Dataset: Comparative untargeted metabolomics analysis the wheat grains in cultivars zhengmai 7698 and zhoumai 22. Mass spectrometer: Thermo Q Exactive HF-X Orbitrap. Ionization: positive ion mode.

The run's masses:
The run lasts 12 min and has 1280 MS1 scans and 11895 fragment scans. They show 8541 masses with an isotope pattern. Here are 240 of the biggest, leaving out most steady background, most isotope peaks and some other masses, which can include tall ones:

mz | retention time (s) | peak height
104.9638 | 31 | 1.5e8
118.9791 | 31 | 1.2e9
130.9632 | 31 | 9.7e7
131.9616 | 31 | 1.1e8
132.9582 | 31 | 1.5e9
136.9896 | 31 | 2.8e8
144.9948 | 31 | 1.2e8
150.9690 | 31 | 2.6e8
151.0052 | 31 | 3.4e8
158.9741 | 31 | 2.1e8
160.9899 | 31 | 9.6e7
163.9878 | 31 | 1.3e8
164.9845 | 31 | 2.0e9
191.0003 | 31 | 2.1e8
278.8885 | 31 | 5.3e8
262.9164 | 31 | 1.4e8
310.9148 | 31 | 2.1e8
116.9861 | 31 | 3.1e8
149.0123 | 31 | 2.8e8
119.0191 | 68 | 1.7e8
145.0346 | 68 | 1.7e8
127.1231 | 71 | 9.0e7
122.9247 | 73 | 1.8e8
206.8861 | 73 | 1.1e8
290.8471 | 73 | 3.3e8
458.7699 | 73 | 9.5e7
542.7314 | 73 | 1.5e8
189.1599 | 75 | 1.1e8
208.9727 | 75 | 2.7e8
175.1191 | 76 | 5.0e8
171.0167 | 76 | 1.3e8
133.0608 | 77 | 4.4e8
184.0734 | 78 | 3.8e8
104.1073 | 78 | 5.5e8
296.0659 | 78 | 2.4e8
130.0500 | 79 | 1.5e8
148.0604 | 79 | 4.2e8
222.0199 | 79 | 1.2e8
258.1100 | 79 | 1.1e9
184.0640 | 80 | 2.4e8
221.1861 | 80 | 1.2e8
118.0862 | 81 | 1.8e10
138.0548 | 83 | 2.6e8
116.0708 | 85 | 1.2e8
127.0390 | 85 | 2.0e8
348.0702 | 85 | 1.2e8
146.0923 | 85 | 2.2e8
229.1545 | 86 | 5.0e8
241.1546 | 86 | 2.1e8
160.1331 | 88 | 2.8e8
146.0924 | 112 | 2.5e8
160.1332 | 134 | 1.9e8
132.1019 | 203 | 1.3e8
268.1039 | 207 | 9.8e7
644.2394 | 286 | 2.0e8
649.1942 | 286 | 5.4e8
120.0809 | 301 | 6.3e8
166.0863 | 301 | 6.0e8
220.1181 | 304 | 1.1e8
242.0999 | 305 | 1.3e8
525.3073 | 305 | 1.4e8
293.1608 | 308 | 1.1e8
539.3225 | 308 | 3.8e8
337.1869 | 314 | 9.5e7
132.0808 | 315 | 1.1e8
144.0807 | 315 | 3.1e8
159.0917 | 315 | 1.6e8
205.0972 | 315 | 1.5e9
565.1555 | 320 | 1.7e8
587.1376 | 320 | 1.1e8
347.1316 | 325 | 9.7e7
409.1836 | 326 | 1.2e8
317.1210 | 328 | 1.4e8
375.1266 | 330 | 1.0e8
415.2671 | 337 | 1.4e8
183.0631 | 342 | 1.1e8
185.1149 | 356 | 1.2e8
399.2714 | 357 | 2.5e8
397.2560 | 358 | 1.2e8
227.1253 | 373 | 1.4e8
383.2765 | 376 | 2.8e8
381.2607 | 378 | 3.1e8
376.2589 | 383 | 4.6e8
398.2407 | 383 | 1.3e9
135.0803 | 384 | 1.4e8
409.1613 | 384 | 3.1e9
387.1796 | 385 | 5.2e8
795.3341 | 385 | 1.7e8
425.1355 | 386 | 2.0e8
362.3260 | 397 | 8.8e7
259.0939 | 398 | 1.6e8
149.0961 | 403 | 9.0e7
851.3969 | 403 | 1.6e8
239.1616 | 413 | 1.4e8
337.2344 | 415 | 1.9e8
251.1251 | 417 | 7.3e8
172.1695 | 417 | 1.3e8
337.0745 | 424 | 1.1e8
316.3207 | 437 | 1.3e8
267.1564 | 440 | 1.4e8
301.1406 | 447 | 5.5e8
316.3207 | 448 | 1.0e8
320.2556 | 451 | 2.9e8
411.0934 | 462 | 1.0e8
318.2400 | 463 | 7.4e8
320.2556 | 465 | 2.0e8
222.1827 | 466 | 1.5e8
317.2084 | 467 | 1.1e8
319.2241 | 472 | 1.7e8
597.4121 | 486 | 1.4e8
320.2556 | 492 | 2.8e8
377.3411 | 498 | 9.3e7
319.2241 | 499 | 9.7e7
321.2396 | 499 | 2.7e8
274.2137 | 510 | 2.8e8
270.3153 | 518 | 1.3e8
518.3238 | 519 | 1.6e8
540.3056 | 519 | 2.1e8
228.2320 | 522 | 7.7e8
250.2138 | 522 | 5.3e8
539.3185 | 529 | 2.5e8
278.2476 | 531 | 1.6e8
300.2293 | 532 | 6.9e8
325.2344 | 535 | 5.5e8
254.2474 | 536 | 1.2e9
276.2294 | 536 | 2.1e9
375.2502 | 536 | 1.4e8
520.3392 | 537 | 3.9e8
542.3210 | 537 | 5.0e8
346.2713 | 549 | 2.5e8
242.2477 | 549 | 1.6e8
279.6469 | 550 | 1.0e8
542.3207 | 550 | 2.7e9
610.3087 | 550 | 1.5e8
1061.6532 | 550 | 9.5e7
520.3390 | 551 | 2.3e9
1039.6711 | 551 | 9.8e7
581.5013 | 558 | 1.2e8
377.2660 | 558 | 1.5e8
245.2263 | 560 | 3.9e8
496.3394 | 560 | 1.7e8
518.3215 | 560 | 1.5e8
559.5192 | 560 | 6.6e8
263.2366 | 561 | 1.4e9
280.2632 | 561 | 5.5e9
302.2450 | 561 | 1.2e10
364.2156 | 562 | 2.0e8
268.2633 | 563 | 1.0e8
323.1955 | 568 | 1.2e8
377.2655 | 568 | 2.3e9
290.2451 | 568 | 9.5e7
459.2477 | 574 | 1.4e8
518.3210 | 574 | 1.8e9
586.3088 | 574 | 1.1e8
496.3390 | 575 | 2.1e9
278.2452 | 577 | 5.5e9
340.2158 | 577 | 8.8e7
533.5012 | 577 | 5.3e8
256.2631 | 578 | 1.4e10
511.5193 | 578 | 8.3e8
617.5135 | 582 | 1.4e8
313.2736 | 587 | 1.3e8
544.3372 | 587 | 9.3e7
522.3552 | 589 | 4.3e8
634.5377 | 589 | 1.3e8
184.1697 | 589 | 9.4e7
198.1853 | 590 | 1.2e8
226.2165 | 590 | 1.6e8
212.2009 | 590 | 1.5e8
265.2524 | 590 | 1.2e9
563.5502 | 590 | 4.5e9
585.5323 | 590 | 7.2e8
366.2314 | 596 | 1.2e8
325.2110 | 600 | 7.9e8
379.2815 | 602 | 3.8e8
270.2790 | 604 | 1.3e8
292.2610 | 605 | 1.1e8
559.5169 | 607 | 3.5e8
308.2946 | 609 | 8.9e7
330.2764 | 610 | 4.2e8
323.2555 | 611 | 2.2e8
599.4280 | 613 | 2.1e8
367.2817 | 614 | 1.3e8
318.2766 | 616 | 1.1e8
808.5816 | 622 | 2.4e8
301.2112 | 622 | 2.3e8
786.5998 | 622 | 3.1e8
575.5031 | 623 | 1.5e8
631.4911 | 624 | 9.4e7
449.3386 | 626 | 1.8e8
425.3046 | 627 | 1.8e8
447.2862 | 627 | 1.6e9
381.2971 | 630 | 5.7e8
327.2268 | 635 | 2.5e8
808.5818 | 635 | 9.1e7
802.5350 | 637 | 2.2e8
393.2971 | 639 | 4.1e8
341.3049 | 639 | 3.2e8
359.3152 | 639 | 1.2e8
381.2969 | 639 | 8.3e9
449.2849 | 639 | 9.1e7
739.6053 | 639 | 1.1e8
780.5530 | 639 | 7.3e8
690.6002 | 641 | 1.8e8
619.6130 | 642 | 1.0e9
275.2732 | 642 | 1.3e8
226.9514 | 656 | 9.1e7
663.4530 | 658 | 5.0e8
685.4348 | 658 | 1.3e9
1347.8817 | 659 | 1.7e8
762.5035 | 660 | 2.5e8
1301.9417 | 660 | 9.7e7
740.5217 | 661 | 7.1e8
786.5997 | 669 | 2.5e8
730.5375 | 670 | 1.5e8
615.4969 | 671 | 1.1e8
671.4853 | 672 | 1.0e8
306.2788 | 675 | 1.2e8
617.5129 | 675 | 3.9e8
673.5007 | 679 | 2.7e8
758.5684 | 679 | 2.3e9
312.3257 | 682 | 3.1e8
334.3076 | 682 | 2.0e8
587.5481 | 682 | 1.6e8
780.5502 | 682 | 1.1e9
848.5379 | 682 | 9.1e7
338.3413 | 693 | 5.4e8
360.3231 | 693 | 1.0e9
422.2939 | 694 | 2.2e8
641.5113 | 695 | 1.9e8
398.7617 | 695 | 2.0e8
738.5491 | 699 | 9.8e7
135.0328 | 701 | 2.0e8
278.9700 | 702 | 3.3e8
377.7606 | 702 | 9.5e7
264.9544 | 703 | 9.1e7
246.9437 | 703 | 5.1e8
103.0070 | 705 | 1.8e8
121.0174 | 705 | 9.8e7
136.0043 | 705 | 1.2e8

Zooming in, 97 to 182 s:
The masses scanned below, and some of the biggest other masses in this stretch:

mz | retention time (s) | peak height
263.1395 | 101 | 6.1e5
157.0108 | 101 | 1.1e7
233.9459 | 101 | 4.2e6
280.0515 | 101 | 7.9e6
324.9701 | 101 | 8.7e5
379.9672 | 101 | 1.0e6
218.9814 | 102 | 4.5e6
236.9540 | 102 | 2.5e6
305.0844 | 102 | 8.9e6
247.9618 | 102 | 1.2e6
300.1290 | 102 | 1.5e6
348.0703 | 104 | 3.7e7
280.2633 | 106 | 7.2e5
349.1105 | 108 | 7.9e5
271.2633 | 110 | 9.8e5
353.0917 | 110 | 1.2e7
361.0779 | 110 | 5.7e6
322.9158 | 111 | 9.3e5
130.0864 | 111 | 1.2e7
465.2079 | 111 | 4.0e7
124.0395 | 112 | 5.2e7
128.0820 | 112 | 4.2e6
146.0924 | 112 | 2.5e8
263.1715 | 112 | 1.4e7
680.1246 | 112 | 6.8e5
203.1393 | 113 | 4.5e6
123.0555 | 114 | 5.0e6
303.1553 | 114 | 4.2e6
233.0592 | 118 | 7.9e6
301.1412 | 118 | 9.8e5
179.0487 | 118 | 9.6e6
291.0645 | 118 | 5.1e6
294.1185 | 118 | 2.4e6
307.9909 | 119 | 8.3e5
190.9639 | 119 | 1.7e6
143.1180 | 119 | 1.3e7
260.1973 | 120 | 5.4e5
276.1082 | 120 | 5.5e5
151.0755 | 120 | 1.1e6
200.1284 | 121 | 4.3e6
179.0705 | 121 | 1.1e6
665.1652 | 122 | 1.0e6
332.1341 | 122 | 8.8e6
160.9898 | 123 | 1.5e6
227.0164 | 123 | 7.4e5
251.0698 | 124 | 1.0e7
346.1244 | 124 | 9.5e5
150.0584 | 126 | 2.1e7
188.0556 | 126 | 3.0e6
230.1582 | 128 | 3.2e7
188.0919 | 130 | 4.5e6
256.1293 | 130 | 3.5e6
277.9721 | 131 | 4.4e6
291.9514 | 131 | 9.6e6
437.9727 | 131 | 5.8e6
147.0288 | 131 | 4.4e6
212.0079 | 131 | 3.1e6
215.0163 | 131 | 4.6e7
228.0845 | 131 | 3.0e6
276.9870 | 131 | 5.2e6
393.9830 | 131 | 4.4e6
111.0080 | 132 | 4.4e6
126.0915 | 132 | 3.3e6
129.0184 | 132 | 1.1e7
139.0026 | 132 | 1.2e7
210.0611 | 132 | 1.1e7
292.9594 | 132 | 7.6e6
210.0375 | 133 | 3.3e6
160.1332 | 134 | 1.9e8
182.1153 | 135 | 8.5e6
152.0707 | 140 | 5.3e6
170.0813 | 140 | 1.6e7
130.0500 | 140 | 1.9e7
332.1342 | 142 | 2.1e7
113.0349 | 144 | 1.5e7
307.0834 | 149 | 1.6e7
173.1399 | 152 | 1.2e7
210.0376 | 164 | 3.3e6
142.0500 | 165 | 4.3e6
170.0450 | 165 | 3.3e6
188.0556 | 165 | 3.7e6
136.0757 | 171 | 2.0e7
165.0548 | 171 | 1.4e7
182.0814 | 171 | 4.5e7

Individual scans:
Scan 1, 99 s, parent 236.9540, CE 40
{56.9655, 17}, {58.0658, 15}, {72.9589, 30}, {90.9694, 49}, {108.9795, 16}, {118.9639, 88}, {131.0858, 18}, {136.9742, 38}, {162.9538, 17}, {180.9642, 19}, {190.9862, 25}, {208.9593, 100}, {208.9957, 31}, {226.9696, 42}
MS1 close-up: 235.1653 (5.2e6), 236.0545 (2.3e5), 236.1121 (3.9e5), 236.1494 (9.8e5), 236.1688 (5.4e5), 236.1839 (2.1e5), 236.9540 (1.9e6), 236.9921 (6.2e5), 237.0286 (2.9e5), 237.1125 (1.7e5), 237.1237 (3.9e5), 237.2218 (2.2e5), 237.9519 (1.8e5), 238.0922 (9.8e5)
Likely inorganic or metal-containing ion. Estimated probability 0.80.

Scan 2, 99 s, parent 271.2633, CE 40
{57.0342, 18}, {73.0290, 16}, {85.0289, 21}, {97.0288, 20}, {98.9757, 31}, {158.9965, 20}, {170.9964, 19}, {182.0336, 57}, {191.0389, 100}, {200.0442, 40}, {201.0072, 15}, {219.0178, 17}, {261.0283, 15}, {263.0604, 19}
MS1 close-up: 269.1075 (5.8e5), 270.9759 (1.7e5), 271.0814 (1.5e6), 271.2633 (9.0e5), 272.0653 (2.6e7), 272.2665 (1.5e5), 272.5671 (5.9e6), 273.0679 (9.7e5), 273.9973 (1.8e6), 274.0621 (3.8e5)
Ion formula probably C17H35O2+. The call may need more than this one scan. Much of the strong signal is not assigned to this ion. The spectrum may be mixed.

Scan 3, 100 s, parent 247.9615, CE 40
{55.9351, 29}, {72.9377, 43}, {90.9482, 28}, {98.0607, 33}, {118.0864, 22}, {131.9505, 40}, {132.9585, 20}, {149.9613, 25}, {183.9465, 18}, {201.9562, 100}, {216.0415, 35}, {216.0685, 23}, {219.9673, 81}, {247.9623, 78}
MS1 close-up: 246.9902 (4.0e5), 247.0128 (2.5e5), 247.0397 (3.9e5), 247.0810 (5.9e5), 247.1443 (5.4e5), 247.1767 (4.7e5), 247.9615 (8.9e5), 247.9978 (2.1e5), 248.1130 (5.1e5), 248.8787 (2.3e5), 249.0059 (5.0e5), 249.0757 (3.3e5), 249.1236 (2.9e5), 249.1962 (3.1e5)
Likely inorganic or metal-containing ion. Estimated probability 0.80.

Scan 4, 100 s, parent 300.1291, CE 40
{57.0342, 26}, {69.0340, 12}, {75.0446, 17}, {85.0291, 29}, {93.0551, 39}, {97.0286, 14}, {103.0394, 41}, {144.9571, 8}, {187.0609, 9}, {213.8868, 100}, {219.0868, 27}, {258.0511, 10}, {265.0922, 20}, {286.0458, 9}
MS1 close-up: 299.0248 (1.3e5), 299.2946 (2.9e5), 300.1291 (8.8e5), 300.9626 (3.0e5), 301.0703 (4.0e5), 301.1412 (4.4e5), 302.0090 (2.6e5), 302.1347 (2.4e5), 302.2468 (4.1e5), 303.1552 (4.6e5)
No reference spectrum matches. Formula: undetermined. Neutral losses: H2O + NH3 to 265.0922. Small ions: 103.0394 C4H7O3+, 97.0286 C5H5O2+, 93.0551 C3H9O3+, 85.0291 C4H5O2+, 75.0446 C3H7O2+, 69.0340 C4H5O+, 57.0342 C3H5O+.

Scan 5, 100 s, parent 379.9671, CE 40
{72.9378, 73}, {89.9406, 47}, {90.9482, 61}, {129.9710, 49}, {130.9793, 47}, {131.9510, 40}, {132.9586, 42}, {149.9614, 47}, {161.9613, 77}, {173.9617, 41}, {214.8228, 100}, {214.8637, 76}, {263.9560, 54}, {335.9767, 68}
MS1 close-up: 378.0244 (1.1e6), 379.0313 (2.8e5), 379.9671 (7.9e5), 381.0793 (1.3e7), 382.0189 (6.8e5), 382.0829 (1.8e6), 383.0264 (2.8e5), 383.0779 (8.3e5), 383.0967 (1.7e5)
Likely inorganic or metal-containing ion. Estimated probability 0.65.

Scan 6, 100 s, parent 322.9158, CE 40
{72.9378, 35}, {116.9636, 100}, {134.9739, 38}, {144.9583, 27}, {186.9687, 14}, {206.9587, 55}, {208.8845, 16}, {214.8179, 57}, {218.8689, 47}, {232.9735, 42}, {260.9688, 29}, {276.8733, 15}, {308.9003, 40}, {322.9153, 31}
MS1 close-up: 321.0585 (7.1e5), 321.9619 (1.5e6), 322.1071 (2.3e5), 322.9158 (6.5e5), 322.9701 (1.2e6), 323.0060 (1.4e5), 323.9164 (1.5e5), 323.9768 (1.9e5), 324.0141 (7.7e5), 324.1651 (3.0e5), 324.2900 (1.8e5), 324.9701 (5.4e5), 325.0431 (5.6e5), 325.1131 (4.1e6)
Likely inorganic or metal-containing ion. Estimated probability 0.80. The spectrum may be mixed.

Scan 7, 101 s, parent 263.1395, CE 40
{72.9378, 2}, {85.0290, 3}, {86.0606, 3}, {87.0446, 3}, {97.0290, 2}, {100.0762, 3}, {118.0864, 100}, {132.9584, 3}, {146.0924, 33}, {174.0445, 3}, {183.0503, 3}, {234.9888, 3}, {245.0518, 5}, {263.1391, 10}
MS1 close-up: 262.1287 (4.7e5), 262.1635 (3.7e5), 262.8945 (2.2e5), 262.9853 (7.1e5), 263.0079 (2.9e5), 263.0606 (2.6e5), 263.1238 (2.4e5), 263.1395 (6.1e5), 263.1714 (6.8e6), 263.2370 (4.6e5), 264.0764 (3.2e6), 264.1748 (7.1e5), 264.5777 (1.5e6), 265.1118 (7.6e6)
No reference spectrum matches. Formula: undetermined. Small ions: 118.0864 C5H12NO2+. The spectrum may be mixed.

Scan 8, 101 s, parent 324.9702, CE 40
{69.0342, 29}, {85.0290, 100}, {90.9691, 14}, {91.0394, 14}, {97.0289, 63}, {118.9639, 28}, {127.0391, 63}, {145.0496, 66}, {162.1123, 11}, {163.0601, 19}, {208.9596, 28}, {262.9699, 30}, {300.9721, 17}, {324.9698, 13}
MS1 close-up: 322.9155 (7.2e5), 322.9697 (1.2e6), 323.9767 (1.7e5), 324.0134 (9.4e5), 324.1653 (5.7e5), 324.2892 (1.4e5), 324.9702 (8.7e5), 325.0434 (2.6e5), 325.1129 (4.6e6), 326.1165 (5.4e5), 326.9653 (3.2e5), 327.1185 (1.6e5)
Likely inorganic or metal-containing ion. A better scan would help confirm this. Estimated probability 0.78. The spectrum may be mixed.

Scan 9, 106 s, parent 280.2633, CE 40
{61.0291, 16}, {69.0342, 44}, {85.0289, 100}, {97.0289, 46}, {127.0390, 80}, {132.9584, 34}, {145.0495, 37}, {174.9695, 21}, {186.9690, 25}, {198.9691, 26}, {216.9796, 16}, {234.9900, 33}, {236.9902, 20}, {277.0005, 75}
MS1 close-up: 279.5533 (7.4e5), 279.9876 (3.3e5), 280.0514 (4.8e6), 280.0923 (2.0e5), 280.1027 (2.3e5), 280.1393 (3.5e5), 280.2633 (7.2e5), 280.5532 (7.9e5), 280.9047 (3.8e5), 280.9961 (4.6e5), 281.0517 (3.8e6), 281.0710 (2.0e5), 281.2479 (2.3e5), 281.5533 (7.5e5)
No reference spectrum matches. Formula: undetermined. Small ions: 69.0342 C4H5O+, 61.0291 C2H5O2+. The spectrum may be mixed.

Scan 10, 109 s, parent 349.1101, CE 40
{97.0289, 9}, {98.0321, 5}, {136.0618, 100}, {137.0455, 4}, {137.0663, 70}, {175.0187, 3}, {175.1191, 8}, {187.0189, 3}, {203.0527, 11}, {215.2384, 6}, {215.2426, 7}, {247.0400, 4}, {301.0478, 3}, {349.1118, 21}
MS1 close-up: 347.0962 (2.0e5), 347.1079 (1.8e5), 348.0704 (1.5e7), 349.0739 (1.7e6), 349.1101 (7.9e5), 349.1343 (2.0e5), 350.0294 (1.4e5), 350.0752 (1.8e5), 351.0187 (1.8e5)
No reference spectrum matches. Formula: undetermined. Small ions: 97.0289 C5H5O2+. The spectrum may be mixed.

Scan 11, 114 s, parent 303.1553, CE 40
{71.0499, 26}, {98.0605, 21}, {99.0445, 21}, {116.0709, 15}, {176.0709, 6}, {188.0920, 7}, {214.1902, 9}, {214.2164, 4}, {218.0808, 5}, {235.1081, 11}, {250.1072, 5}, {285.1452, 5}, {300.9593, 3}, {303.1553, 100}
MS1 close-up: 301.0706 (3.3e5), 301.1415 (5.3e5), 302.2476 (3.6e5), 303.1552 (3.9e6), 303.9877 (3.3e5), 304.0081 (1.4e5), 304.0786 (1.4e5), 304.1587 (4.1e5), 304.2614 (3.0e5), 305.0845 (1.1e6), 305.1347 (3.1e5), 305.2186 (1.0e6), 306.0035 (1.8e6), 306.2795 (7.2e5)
Ion formula C13H23N2O6+; adduct and structure open. Estimated probability 0.99. Class: Carboxylic acids and derivatives.
Annotated peaks:
71.0499 C4H7O+
98.0605 C5H8NO+
99.0445 C5H7O2+
116.0709 C5H10NO2+
176.0709 C10H10NO2+
188.0920 C8H14NO4+
218.0808 C12H12NO3+
235.1081 C12H15N2O3+
250.1072 C13H16NO4+
285.1452 C13H21N2O5+
303.1553 precursor

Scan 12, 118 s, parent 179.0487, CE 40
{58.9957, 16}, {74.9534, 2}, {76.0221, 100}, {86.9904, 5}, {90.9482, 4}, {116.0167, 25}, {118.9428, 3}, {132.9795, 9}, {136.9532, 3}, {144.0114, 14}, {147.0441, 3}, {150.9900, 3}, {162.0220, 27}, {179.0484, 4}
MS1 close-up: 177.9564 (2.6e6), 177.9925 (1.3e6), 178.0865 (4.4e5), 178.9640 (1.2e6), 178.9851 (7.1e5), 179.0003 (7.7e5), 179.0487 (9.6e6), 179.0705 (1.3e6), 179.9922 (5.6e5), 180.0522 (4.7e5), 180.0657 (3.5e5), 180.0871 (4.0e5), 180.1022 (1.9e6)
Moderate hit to Cys-gly, NC(CS)C(O)=NCC(=O)O; C5H10N2O3S as [M+H]+. The formula is firmer than the structure.
Annotated peaks:
58.9957 C2H3S+
76.0221 C2H6NS+
86.9904 C3H3OS+
116.0167 C4H6NOS+
144.0114 C5H6NO2S+
162.0220 C5H8NO3S+
179.0484 precursor

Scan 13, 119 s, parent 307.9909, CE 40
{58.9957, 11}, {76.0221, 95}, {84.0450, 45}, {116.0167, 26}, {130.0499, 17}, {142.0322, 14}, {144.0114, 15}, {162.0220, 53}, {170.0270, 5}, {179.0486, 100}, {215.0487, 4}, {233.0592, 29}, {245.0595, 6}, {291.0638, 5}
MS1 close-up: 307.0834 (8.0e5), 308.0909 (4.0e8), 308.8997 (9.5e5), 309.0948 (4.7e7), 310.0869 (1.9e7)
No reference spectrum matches. Formula: undetermined. Small ions: 84.0450 C4H6NO+. Commonly read as 84.0450 (glutamate or glutamine fragment), though other structures fit. The spectrum may be mixed.

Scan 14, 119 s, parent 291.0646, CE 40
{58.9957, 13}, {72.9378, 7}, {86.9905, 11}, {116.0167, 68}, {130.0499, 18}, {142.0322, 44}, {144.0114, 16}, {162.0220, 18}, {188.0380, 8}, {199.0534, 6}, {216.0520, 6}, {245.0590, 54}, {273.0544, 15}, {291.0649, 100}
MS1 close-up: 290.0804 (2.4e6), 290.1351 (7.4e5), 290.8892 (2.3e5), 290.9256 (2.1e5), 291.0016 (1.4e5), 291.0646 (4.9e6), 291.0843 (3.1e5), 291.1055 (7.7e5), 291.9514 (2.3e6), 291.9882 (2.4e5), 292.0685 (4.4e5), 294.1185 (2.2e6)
Ion formula probably C10H15N2O6S+. Estimated probability 0.54.
Annotated peaks:
58.9957 C2H3S+
86.9905 C3H3OS+
116.0167 C4H6NOS+
130.0499 C5H8NO3+
142.0322 C6H8NOS+
144.0114 C5H6NO2S+
162.0220 C5H8NO3S+
188.0380 C7H10NO3S+
199.0534 C8H11N2O2S+
245.0590 C9H13N2O4S+
273.0544 C10H13N2O5S+
291.0649 precursor

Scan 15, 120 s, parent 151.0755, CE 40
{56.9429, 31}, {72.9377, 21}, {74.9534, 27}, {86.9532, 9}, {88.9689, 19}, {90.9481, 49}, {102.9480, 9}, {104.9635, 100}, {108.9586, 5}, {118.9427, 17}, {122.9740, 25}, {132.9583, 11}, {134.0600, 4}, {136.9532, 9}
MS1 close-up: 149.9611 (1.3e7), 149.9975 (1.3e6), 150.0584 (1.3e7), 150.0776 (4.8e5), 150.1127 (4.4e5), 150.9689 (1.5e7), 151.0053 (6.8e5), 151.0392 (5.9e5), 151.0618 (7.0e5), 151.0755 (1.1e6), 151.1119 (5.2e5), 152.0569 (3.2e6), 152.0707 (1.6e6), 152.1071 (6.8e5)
Likely inorganic or metal-containing ion. Estimated probability 0.80. The spectrum may be mixed.

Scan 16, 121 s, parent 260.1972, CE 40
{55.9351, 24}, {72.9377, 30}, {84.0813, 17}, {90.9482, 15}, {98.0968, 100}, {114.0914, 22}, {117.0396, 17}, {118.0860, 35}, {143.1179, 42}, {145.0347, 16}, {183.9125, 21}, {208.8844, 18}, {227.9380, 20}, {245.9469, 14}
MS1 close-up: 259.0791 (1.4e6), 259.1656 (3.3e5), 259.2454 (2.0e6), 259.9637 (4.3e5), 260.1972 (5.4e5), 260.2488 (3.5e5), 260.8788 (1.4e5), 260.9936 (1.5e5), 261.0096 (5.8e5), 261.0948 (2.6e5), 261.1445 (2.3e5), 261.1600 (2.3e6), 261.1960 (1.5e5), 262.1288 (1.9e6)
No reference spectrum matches. Formula candidates: C12H26N3O3+, score 0.09. Small ions: 118.0860 C5H12NO2+, 98.0968 C6H12N+, 84.0813 C5H10N+. Commonly read as 84.0813 (lysine or pipecolate immonium), though other structures fit. The spectrum may be mixed.

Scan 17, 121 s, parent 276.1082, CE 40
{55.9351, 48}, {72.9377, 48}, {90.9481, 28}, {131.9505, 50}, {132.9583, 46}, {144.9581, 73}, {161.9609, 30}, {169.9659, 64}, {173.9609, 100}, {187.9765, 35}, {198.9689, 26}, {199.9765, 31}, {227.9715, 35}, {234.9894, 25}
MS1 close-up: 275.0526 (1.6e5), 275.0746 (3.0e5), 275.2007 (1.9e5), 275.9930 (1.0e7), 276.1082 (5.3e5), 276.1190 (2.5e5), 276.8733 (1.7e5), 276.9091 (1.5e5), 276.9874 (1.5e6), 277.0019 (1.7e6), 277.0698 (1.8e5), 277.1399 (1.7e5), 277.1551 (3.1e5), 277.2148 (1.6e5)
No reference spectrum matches. Formula: undetermined. The spectrum may be mixed.

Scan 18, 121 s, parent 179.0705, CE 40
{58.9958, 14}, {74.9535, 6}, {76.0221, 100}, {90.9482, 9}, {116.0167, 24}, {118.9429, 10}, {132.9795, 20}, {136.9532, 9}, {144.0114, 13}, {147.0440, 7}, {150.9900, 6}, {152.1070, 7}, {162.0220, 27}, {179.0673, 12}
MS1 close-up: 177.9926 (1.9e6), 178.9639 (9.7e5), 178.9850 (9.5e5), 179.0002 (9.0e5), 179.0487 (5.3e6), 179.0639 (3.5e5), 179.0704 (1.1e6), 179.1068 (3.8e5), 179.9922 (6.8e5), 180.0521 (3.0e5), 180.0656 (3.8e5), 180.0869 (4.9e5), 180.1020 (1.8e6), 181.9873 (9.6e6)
Ion formula probably C10H11O3+. Another ion of the same compound would help confirm this. Much of the strong signal is not assigned to this ion. The spectrum may be mixed.

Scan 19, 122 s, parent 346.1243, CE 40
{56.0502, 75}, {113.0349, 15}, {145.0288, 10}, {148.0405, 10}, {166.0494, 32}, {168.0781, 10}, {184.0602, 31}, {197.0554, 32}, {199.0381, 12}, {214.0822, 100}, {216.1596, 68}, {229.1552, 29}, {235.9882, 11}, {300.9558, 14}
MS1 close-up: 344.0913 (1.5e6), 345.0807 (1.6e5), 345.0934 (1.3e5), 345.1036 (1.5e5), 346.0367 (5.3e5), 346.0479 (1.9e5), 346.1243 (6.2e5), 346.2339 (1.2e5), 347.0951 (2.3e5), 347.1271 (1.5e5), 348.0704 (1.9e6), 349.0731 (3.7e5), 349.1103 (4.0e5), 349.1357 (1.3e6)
[M+H]+ of C13H19N3O8; best candidate, uncertain: 3-(3-amino-3-carboxypropyl)uridine, NC(CCn1c(=O)ccn(C2OC(CO)C(O)C2O)c1=O)C(=O)O. Estimated probability 0.69. Class: Pyrimidine nucleosides. The spectrum may be mixed.
Annotated peaks:
56.0502 C3H6N+
113.0349 C4H5N2O2+
145.0288 C9H5O2+
148.0405 C8H6NO2+
166.0494 C8H8NO3+
184.0602 C8H10NO4+
197.0554 C8H9N2O4+
214.0822 C8H12N3O4+
Chance of each structure for C13H19N3O8 [M+H]+:
3-(3-amino-3-carboxypropyl)uridine, NC(CCn1c(=O)ccn(C2OC(CO)C(O)C2O)c1=O)C(=O)O: 0.69
NCCC(C(=O)O)n1c(=O)ccn(C2OC(CO)C(O)C2O)c1=O: 0.03
not listed: 0.28

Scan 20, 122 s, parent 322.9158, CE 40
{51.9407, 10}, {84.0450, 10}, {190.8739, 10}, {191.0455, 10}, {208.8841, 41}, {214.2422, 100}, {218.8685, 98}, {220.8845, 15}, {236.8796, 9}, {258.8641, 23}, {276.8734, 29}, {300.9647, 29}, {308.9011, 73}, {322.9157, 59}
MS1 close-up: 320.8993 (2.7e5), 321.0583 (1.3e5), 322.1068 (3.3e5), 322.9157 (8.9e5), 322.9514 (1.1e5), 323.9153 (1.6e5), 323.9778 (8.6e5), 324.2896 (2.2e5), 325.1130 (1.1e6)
Likely inorganic or metal-containing ion. Estimated probability 0.80.

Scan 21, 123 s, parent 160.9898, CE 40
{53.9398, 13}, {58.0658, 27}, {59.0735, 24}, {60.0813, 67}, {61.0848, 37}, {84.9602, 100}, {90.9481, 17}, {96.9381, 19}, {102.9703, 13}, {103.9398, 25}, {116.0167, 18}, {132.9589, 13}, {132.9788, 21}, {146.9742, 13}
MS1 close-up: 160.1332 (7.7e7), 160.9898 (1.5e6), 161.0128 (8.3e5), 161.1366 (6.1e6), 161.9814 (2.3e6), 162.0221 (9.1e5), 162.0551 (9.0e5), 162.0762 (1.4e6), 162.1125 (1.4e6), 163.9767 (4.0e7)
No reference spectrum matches. Formula: undetermined. The spectrum may be mixed.

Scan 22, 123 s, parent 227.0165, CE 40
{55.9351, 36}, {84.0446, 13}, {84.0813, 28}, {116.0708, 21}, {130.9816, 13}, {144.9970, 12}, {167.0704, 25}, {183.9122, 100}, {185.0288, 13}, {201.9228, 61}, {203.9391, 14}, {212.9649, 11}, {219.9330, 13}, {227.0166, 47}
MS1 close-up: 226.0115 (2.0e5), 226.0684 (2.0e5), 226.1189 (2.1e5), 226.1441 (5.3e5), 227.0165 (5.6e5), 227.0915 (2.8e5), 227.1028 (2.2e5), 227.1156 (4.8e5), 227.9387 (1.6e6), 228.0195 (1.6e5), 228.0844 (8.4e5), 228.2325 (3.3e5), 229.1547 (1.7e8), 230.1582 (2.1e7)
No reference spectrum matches. Formula: undetermined. The spectrum may be mixed.

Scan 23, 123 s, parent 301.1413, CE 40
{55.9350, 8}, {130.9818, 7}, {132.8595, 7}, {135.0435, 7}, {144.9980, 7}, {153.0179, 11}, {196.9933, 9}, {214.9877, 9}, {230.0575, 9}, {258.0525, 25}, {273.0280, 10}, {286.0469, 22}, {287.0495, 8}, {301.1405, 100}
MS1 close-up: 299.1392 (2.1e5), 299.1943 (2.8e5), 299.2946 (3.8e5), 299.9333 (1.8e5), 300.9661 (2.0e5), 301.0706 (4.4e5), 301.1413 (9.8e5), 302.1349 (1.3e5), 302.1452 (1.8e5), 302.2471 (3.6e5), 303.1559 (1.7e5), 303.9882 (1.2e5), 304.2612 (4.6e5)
Ion formula probably C16H22NaO4+. Another ion of the same compound would help confirm this.

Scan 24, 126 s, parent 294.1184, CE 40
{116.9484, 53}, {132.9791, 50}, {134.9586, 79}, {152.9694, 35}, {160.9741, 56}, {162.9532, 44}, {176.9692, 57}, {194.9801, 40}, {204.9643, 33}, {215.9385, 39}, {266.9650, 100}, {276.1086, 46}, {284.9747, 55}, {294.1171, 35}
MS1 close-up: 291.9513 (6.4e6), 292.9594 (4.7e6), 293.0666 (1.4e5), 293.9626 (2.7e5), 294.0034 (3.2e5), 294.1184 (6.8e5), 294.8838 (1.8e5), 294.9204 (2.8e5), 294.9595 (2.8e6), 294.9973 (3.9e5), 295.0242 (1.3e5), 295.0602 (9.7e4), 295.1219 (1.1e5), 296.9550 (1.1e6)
Likely calcium adduct ion: CaC6H23N4O5Na+. Estimated probability 0.54.

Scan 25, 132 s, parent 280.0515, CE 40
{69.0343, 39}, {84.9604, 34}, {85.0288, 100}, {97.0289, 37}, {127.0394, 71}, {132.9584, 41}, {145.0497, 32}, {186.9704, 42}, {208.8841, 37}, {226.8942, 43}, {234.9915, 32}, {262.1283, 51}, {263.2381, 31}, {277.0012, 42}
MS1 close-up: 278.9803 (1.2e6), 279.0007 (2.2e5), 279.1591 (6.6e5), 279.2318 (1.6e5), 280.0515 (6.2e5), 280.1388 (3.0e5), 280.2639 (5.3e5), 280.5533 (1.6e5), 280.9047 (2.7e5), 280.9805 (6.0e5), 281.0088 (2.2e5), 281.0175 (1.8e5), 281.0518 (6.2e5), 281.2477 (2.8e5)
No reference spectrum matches. Formula: undetermined. Small ions: 69.0343 C4H5O+. The spectrum may be mixed.

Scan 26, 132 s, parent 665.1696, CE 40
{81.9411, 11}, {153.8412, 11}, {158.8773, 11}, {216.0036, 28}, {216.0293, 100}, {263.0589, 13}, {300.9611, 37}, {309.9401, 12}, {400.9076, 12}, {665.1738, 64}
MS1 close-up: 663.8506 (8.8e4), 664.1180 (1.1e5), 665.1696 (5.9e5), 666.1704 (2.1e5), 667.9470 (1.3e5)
Ion formula probably C25H38KO18+. Another ion of the same compound would help confirm this.

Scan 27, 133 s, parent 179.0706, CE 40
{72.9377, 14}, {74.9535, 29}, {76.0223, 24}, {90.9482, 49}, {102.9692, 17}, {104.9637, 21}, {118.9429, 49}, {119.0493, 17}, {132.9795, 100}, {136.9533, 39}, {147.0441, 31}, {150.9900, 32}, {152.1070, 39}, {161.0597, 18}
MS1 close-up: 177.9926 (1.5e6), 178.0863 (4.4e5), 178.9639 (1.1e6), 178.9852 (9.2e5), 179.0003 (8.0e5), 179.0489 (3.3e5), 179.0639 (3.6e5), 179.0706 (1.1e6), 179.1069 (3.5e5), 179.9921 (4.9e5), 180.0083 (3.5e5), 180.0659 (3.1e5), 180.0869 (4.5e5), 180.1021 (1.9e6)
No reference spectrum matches. Formula: undetermined. Neutral losses: CH4O to 147.0441. The spectrum may be mixed.

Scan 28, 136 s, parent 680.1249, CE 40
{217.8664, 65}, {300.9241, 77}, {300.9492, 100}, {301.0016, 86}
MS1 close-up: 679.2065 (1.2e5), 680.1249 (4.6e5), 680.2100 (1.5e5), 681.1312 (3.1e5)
Likely inorganic or metal-containing ion. Estimated probability 0.65.

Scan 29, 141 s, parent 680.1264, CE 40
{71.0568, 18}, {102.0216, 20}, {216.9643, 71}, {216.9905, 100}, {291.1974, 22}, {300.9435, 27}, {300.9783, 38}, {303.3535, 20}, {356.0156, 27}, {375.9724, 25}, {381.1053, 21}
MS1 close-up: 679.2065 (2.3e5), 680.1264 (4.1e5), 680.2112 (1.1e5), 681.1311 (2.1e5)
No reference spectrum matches. Formula candidates: C24H32N3O16P2+, score 0.13.

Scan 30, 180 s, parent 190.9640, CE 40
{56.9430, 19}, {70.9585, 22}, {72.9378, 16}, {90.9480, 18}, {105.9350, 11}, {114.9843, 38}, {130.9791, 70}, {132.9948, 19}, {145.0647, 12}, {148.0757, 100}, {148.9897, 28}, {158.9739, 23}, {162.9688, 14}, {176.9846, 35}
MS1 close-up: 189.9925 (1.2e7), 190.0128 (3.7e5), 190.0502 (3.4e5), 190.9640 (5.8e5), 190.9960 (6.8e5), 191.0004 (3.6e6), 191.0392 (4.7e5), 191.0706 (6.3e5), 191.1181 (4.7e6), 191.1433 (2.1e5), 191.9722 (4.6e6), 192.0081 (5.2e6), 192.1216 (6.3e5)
Likely inorganic or metal-containing ion. Estimated probability 0.80. The spectrum may be mixed.

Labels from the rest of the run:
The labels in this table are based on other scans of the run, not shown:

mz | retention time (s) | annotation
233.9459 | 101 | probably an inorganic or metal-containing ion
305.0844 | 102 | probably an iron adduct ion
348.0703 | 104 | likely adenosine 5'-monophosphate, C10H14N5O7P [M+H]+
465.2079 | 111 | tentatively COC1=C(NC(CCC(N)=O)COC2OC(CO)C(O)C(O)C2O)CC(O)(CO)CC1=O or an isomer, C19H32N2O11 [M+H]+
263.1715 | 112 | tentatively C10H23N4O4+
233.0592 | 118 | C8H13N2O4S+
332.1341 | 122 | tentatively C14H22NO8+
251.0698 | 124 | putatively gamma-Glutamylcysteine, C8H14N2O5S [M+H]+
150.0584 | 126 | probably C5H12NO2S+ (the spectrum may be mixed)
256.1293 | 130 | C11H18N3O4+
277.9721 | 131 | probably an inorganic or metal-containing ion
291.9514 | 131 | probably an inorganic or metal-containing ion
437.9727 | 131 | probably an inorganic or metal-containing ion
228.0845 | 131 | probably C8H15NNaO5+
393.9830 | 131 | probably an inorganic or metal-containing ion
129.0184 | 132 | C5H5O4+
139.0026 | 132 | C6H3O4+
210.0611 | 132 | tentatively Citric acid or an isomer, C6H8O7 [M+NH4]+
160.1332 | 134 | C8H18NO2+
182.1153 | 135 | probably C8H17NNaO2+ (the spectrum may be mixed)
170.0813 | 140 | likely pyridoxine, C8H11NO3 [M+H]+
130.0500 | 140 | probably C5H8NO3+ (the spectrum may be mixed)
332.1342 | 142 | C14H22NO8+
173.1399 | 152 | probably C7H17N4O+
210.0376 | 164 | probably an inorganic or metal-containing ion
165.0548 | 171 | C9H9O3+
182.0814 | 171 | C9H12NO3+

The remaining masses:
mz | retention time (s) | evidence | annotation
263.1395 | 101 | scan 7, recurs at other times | unknown (perhaps background, or a peak's tail)
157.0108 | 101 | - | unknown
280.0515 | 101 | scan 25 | unknown
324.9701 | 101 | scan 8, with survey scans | probably an isotope peak of 322.9699
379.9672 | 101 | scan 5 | probably an inorganic or metal-containing ion
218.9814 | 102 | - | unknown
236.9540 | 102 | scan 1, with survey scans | probably an isotope peak of 234.9538
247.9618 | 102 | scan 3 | probably an inorganic or metal-containing ion
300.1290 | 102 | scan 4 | unknown
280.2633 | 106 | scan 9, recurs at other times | unknown (perhaps background, or a peak's tail)
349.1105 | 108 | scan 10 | unknown
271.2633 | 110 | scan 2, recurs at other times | tentatively C17H35O2+ (the spectrum may be mixed) (perhaps background, or a peak's tail)
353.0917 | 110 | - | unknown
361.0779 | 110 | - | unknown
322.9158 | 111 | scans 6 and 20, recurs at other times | probably an inorganic or metal-containing ion (perhaps background, or a peak's tail)
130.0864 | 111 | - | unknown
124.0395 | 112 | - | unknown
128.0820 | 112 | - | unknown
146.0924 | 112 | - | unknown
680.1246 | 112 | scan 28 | probably an inorganic or metal-containing ion
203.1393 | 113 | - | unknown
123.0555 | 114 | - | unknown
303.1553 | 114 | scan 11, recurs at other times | C13H23N2O6+ (perhaps background, or a peak's tail)
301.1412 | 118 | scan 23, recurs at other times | tentatively C16H22NaO4+ (perhaps background, or a peak's tail)
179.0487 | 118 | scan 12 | tentatively Cys-gly or an isomer, C5H10N2O3S [M+H]+
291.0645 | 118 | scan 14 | tentatively C10H15N2O6S+
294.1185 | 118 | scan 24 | probably a calcium adduct ion
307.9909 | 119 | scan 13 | unknown
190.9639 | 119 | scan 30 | probably an inorganic or metal-containing ion
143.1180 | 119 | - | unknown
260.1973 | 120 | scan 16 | unknown
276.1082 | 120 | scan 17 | unknown
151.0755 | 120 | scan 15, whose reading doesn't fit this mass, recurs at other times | unknown (perhaps background, or a peak's tail)
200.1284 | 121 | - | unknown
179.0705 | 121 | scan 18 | tentatively C10H11O3+ (the spectrum may be mixed)
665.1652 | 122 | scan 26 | tentatively C25H38KO18+
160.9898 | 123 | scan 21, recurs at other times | unknown (perhaps background, or a peak's tail)
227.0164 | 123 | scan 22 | unknown
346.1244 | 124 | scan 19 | tentatively 3-(3-amino-3-carboxypropyl)uridine, C13H19N3O8 [M+H]+ (the spectrum may be mixed)
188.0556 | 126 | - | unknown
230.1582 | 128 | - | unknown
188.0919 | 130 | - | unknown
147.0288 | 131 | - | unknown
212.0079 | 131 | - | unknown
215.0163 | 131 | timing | probably [M+Na]+ of the molecule that gives 210.0611 (tentatively Citric acid or an isomer)
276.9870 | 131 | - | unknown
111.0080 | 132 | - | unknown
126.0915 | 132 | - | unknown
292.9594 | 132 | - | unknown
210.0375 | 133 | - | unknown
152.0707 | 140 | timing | probably [M+H-H2O]+ of the molecule that gives 170.0813 (likely pyridoxine)
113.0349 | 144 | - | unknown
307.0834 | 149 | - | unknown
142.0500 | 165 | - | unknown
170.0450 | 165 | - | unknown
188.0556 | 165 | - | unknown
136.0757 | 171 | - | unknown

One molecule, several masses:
- At 132 s, 2 masses probably come from one molecule, tentatively Citric acid or an isomer (C6H8O7): 210.0611 [M+NH4]+ and 215.0163 [M+Na]+.
- At 140 s, 2 masses probably come from one molecule, likely pyridoxine (C8H11NO3): 170.0813 [M+H]+ and 152.0707 [M+H-H2O]+.